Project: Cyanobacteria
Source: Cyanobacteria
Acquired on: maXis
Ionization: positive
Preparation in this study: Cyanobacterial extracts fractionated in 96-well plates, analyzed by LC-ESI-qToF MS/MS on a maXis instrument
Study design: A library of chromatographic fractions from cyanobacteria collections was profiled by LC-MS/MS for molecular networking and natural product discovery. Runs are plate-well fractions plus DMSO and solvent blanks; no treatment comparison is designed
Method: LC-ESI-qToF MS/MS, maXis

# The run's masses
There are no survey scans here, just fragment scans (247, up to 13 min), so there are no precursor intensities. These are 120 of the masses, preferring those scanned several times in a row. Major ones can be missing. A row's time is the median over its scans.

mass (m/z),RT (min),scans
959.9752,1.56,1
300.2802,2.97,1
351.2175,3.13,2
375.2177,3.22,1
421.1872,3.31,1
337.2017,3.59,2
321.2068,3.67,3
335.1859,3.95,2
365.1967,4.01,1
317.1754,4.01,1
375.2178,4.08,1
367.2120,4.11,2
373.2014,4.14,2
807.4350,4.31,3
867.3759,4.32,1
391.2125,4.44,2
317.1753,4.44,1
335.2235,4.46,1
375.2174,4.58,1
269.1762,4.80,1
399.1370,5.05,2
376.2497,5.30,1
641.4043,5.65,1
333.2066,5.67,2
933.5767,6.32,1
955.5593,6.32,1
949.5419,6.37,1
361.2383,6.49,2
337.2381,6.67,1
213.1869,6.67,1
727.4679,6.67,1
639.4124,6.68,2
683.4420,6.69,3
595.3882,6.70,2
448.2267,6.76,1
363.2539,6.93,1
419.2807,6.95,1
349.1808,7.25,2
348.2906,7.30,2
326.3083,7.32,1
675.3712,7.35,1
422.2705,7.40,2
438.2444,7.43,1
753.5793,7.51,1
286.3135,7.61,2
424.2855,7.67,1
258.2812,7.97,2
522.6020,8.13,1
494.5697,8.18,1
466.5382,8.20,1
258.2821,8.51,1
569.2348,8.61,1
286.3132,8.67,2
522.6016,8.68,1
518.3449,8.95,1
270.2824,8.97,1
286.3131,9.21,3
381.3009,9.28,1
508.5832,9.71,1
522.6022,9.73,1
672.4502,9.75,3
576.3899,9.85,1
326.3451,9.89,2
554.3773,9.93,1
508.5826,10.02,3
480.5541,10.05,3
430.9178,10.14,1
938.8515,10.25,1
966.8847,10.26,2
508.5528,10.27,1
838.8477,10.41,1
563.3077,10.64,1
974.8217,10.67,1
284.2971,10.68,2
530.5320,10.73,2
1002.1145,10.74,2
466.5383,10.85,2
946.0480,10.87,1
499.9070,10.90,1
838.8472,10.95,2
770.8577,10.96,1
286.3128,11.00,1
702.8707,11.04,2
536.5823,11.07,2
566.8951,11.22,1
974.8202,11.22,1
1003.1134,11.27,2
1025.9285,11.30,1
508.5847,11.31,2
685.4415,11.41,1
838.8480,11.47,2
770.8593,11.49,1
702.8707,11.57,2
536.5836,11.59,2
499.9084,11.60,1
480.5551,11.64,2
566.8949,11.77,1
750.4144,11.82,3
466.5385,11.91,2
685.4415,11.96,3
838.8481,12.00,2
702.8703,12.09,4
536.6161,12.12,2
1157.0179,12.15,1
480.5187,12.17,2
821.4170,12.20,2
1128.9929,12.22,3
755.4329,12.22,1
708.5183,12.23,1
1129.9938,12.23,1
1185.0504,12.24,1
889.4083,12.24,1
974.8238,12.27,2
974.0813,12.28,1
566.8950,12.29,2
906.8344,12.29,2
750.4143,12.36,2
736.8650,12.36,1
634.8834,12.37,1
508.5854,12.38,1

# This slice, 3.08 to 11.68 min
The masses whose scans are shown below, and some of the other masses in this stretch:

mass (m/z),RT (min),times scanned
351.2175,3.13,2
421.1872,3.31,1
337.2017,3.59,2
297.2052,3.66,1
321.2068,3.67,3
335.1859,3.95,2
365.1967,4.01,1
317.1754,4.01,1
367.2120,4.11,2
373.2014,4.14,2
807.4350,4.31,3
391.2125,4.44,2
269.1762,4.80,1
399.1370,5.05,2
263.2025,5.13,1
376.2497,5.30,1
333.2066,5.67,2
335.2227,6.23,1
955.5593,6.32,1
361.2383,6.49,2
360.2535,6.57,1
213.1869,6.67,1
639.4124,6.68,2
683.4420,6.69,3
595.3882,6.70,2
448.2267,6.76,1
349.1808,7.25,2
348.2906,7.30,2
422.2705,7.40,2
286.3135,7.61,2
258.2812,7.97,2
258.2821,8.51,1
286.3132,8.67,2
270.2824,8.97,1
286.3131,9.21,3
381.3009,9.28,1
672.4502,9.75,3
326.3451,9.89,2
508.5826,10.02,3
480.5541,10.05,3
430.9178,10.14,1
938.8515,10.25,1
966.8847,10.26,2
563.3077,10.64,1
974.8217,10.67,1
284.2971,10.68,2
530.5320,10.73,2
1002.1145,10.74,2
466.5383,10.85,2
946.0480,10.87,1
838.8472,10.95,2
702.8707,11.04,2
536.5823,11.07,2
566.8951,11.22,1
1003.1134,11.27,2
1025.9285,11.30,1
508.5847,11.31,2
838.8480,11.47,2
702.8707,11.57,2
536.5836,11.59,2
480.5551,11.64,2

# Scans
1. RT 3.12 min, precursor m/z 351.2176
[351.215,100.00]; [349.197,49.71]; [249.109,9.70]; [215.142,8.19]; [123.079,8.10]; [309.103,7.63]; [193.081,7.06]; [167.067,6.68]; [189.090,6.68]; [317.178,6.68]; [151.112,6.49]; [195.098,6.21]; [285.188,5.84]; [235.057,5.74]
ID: Best ion formula, uncertain: C20H31O5+. Another ion of the same compound would help confirm this.

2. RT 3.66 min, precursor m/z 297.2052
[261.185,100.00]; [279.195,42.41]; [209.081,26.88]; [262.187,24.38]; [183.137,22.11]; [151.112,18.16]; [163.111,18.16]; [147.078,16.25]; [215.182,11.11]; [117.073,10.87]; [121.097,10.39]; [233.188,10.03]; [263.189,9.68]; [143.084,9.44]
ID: Composition C17H29O4+; not identified further. Estimated probability 0.93.
Annotated peaks: 279.195: C17H27O3+ (loss of H2O); 261.185: C17H25O2+ (loss of 2 H2O); 233.188: C16H25O+ (loss of CH2O2 + H2O); 215.182: C16H23+; 183.137: C11H19O2+; 163.111: C11H15O+; 151.112: C10H15O+; 143.084: C11H11+

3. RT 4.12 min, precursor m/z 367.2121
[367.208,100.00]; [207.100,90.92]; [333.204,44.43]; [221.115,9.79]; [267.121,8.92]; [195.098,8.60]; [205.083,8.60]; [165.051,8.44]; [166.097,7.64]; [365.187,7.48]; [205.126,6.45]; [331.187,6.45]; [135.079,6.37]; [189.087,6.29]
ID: Best ion formula, uncertain: C18H32NaO6+. A better scan would help confirm this. Estimated probability 0.62.
Annotated peaks: 367.208: C18H32NaO6+ precursor; 267.121: C12H20NaO5+; 221.115: C11H18NaO3+; 207.100: C10H16NaO3+; 205.083: C10H14NaO3+; 195.098: C9H16NaO3+; 189.087: C10H14NaO2+; 165.051: C7H10NaO3+

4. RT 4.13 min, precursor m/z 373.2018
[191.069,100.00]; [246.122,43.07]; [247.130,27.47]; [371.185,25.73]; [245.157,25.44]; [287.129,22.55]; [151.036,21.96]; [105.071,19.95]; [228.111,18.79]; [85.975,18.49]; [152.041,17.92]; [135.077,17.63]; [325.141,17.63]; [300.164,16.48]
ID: Best ion formula, uncertain: C20H30NaO5+. A better scan would help confirm this. Estimated probability 0.78.
Annotated peaks: 151.036: C6H8NaO3+; 135.077: C7H12NaO+; 105.071: C8H9+

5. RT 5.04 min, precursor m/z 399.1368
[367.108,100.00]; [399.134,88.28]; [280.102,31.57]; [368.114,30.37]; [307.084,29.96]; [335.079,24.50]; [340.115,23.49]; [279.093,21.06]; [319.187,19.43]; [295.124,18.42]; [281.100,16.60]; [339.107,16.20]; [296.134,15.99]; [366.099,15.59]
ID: C24H19N2O4+; most likely C24H18N2O4 as [M+H]+. No structure assigned. Estimated probability 0.90.
Annotated peaks: 399.134: C24H19N2O4+ precursor; 367.108: C23H15N2O3+ (loss of CH4O); 295.124: C21H15N2+; 279.093: C20H11N2+

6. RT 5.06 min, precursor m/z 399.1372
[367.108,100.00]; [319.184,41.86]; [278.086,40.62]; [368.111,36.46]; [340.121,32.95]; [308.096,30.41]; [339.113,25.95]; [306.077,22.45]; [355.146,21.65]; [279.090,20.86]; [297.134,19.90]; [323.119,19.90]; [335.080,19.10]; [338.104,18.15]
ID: Best ion formula, uncertain: C24H19N2O4+. Estimated probability 0.58.
Annotated peaks: 367.108: C23H15N2O3+ (loss of CH4O); 355.146: C23H19N2O2+ (loss of CO2); 339.113: C22H15N2O2+ (loss of C2H4O2); 323.119: C22H15N2O+ (loss of C2H4O3); 306.077: C18H12NO4+ (loss of C6H7N); 279.090: C20H11N2+
Ranked candidates for C24H18N2O4 [M+H]+: 0.44 COC(=O)C1=Cc2c([nH]c3ccccc23)C(C(=O)OC)=Cc2c1[nH]c1ccccc21; 0.56 not listed

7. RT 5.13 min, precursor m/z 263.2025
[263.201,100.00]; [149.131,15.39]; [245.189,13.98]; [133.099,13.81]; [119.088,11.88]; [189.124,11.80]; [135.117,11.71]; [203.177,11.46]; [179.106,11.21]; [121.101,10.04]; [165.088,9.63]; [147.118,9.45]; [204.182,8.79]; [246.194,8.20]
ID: Best ion formula, uncertain: C17H27O2+.

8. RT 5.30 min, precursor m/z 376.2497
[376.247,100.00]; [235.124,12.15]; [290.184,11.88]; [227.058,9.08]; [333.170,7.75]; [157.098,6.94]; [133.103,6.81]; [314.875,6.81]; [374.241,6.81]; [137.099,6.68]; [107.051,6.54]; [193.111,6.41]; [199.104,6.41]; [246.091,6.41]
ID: Best ion formula, uncertain: C20H35NNaO4+. Another ion of the same compound would help confirm this.

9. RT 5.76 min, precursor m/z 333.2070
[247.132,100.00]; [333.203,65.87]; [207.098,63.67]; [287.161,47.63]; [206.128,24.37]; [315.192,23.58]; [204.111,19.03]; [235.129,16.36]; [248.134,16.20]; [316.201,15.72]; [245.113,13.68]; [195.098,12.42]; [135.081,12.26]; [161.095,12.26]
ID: [M+H]+ of C20H28O4, probably Cannabichromanon, CCCCCc1cc(O)c2c(c1)OC(C)(C)C(CCC(C)=O)C2=O. Estimated probability 0.71.
Annotated peaks: 333.203: C20H29O4+ precursor; 315.192: C20H27O3+ (loss of H2O); 287.161: C18H23O3+ (loss of C2H6O); 247.132: C15H19O3+ (loss of C5H10O); 161.095: C11H13O+; 135.081: C9H11O+
Ranked candidates for C20H28O4 [M+H]+: 0.71 Cannabichromanon, CCCCCc1cc(O)c2c(c1)OC(C)(C)C(CCC(C)=O)C2=O; 0.29 not listed

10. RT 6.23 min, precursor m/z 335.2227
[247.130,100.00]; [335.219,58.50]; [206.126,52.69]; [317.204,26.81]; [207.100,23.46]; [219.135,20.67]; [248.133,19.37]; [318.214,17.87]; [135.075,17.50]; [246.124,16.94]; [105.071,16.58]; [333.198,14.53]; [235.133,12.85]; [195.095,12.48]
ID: C18H32NaO4+; most likely C18H32O4 as [M+Na]+. No structure assigned. A better scan would help confirm this. Estimated probability 0.77.
Annotated peaks: 335.219: C18H32NaO4+ precursor; 247.130: C13H20NaO3+ (loss of C5H12O); 235.133: C12H20NaO3+; 219.135: C12H20NaO2+; 207.100: C10H16NaO3+; 105.071: C8H9+

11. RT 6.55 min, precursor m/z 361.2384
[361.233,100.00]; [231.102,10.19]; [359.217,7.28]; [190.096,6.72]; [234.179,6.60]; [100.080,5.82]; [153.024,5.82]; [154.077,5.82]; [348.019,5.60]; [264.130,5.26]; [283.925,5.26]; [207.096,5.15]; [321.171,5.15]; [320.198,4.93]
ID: Best ion formula, uncertain: C22H33O4+. Another ion of the same compound would help confirm this.

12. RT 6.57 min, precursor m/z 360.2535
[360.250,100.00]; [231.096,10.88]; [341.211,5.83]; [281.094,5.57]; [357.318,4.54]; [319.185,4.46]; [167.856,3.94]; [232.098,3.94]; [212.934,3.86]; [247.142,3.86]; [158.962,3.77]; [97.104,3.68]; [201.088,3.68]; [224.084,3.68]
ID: Best ion formula, uncertain: C20H35NNaO3+. Another ion of the same compound would help confirm this.

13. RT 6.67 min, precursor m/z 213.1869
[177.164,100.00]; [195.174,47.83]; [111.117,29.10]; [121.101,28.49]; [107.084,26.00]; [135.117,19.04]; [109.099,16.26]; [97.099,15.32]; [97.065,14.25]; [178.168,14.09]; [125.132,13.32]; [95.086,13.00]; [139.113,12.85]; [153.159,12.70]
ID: Composition C13H25O2+; not identified further. Estimated probability 0.99. Class: Lactones.
Annotated peaks: 195.174: C13H23O+ (loss of H2O); 177.164: C13H21+ (loss of 2 H2O); 139.113: C9H15O+ (loss of C4H10O); 135.117: C10H15+; 125.132: C9H17+ (loss of C4H8O2); 111.117: C8H15+; 109.099: C8H13+; 107.084: C8H11+; 97.099: C7H13+; 97.065: C6H9O+; 95.086: C7H11+

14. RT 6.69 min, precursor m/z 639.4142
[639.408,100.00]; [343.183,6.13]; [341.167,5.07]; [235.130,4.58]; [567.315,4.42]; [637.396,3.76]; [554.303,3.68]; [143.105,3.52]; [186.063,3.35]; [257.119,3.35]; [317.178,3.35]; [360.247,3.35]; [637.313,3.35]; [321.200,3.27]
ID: Best ion formula, uncertain: C33H60NaO10+. Another ion of the same compound would help confirm this. Estimated probability 0.64.
Annotated peaks: 639.408: C33H60NaO10+ precursor; 567.315: C28H48NaO10+ (loss of C5H12); 321.200: C17H30NaO4+; 317.178: C19H25O4+; 257.119: C16H17O3+; 235.130: C12H20NaO3+; 143.105: C8H15O2+

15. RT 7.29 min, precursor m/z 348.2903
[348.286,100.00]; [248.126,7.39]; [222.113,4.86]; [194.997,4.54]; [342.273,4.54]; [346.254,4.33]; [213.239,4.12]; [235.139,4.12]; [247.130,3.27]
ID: Best ion formula, uncertain: C22H38NO2+.

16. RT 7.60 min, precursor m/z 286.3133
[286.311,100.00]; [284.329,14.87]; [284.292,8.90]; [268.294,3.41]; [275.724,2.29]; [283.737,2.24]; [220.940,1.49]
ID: Best ion formula, uncertain: C18H40NO+. A better scan would help confirm this.

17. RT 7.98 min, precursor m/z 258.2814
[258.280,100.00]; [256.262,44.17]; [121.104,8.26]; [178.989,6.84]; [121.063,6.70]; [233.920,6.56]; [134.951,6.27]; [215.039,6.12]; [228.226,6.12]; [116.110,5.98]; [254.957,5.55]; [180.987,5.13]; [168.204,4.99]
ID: Best ion formula, uncertain: C16H36NO+. A better scan would help confirm this.

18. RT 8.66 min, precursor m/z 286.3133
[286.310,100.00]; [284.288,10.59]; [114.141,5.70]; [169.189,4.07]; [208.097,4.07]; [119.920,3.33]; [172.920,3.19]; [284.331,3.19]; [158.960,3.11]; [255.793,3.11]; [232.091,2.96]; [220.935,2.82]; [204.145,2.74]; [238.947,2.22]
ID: Best ion formula, uncertain: C18H40NO+. A better scan would help confirm this.

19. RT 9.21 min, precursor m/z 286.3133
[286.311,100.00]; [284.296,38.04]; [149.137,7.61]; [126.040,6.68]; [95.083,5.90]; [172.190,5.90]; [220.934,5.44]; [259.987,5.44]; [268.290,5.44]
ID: Composition C18H40NO+; not identified further. A better scan would help confirm this.

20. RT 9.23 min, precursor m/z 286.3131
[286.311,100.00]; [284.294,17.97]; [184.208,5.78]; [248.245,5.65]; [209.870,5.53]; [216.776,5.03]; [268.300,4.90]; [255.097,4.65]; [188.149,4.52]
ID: Composition C18H40NO+; not identified further. A better scan would help confirm this.

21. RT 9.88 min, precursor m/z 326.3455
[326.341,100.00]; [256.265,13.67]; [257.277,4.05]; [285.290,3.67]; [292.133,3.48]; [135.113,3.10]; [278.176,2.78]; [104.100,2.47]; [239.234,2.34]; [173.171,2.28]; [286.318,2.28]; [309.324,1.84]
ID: Best ion formula, uncertain: C21H44NO+. A better scan would help confirm this.

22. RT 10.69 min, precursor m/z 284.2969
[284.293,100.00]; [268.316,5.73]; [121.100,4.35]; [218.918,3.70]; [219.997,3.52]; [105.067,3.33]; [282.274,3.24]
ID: Best ion formula, uncertain: C18H38NO+. A better scan would help confirm this.

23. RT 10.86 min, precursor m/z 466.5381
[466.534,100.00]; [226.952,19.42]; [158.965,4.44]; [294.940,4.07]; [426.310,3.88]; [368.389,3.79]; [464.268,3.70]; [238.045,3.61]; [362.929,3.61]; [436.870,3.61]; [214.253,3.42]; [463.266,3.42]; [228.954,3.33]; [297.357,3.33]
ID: Best ion formula, uncertain: C32H68N+. May be an in-source fragment.

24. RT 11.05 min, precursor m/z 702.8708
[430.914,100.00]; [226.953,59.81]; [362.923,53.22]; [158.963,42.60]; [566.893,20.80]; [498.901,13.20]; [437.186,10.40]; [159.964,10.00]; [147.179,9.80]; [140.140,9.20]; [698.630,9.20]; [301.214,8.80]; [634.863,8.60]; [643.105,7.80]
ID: Probably not a sample metabolite as such: salt cluster ion, C10H6O16F6Na9+. Estimated probability 0.91.

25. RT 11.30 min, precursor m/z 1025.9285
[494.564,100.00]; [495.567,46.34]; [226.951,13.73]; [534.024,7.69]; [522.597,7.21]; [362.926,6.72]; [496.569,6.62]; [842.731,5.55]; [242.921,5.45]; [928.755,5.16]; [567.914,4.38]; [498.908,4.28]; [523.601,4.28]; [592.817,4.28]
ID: Best ion formula, uncertain: C66H122NO6+. What was isolated is the M+1 isotope of that ion. Estimated probability 0.69.

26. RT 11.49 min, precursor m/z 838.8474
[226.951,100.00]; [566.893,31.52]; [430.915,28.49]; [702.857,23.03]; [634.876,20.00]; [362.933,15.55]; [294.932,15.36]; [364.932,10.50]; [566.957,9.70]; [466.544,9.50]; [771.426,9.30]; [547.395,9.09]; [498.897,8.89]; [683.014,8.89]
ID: Probably not a sample metabolite as such: salt cluster ion, C12H8O20F6Na11+. A better scan would help confirm this. Estimated probability 0.86.

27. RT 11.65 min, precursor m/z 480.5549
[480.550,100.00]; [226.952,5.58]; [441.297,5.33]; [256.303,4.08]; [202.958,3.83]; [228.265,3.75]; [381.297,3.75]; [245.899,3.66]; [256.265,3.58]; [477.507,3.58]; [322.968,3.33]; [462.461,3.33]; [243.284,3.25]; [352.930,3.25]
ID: Best ion formula, uncertain: C33H70N+. A better scan would help confirm this.

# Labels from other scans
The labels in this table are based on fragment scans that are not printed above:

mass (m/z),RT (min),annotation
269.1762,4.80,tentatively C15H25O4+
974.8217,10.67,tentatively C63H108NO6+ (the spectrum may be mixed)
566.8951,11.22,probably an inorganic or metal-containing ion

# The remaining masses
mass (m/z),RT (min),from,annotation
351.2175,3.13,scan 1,tentatively C20H31O5+
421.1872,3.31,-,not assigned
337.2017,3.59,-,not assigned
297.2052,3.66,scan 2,C17H29O4+
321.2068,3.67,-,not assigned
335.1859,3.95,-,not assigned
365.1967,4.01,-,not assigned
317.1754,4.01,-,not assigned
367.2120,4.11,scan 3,tentatively C18H32NaO6+
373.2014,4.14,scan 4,tentatively C20H30NaO5+
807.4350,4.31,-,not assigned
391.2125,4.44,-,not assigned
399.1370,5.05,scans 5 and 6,probably C24H18N2O4 [M+H]+
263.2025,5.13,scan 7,tentatively C17H27O2+
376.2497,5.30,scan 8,tentatively C20H35NNaO4+
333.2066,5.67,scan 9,"likely Cannabichromanon, C20H28O4 [M+H]+"
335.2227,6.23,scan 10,probably C18H32O4 [M+Na]+
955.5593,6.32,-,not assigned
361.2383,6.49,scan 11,tentatively C22H33O4+
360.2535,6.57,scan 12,tentatively C20H35NNaO3+
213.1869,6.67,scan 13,C13H25O2+
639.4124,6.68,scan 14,tentatively C33H60NaO10+
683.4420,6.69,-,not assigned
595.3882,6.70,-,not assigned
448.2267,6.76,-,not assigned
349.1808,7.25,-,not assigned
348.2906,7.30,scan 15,tentatively C22H38NO2+
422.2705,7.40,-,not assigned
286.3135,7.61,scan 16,tentatively C18H40NO+
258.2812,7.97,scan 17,tentatively C16H36NO+
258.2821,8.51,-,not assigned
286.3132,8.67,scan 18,tentatively C18H40NO+
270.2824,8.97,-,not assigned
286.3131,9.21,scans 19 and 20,probably C18H40NO+
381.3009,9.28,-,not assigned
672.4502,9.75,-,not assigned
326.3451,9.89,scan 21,tentatively C21H44NO+
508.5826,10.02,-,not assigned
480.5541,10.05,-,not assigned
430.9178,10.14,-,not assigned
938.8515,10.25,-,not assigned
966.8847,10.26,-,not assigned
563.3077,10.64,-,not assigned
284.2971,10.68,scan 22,tentatively C18H38NO+
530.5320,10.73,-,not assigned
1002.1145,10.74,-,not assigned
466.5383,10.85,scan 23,tentatively C32H68N+
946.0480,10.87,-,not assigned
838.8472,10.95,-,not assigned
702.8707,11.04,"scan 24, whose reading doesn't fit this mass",not assigned
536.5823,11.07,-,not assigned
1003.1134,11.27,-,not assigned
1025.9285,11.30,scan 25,perhaps an isotope peak of C66H122NO6+
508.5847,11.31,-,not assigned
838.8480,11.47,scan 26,probably a salt cluster ion
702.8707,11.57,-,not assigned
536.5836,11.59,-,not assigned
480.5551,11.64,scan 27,tentatively C33H70N+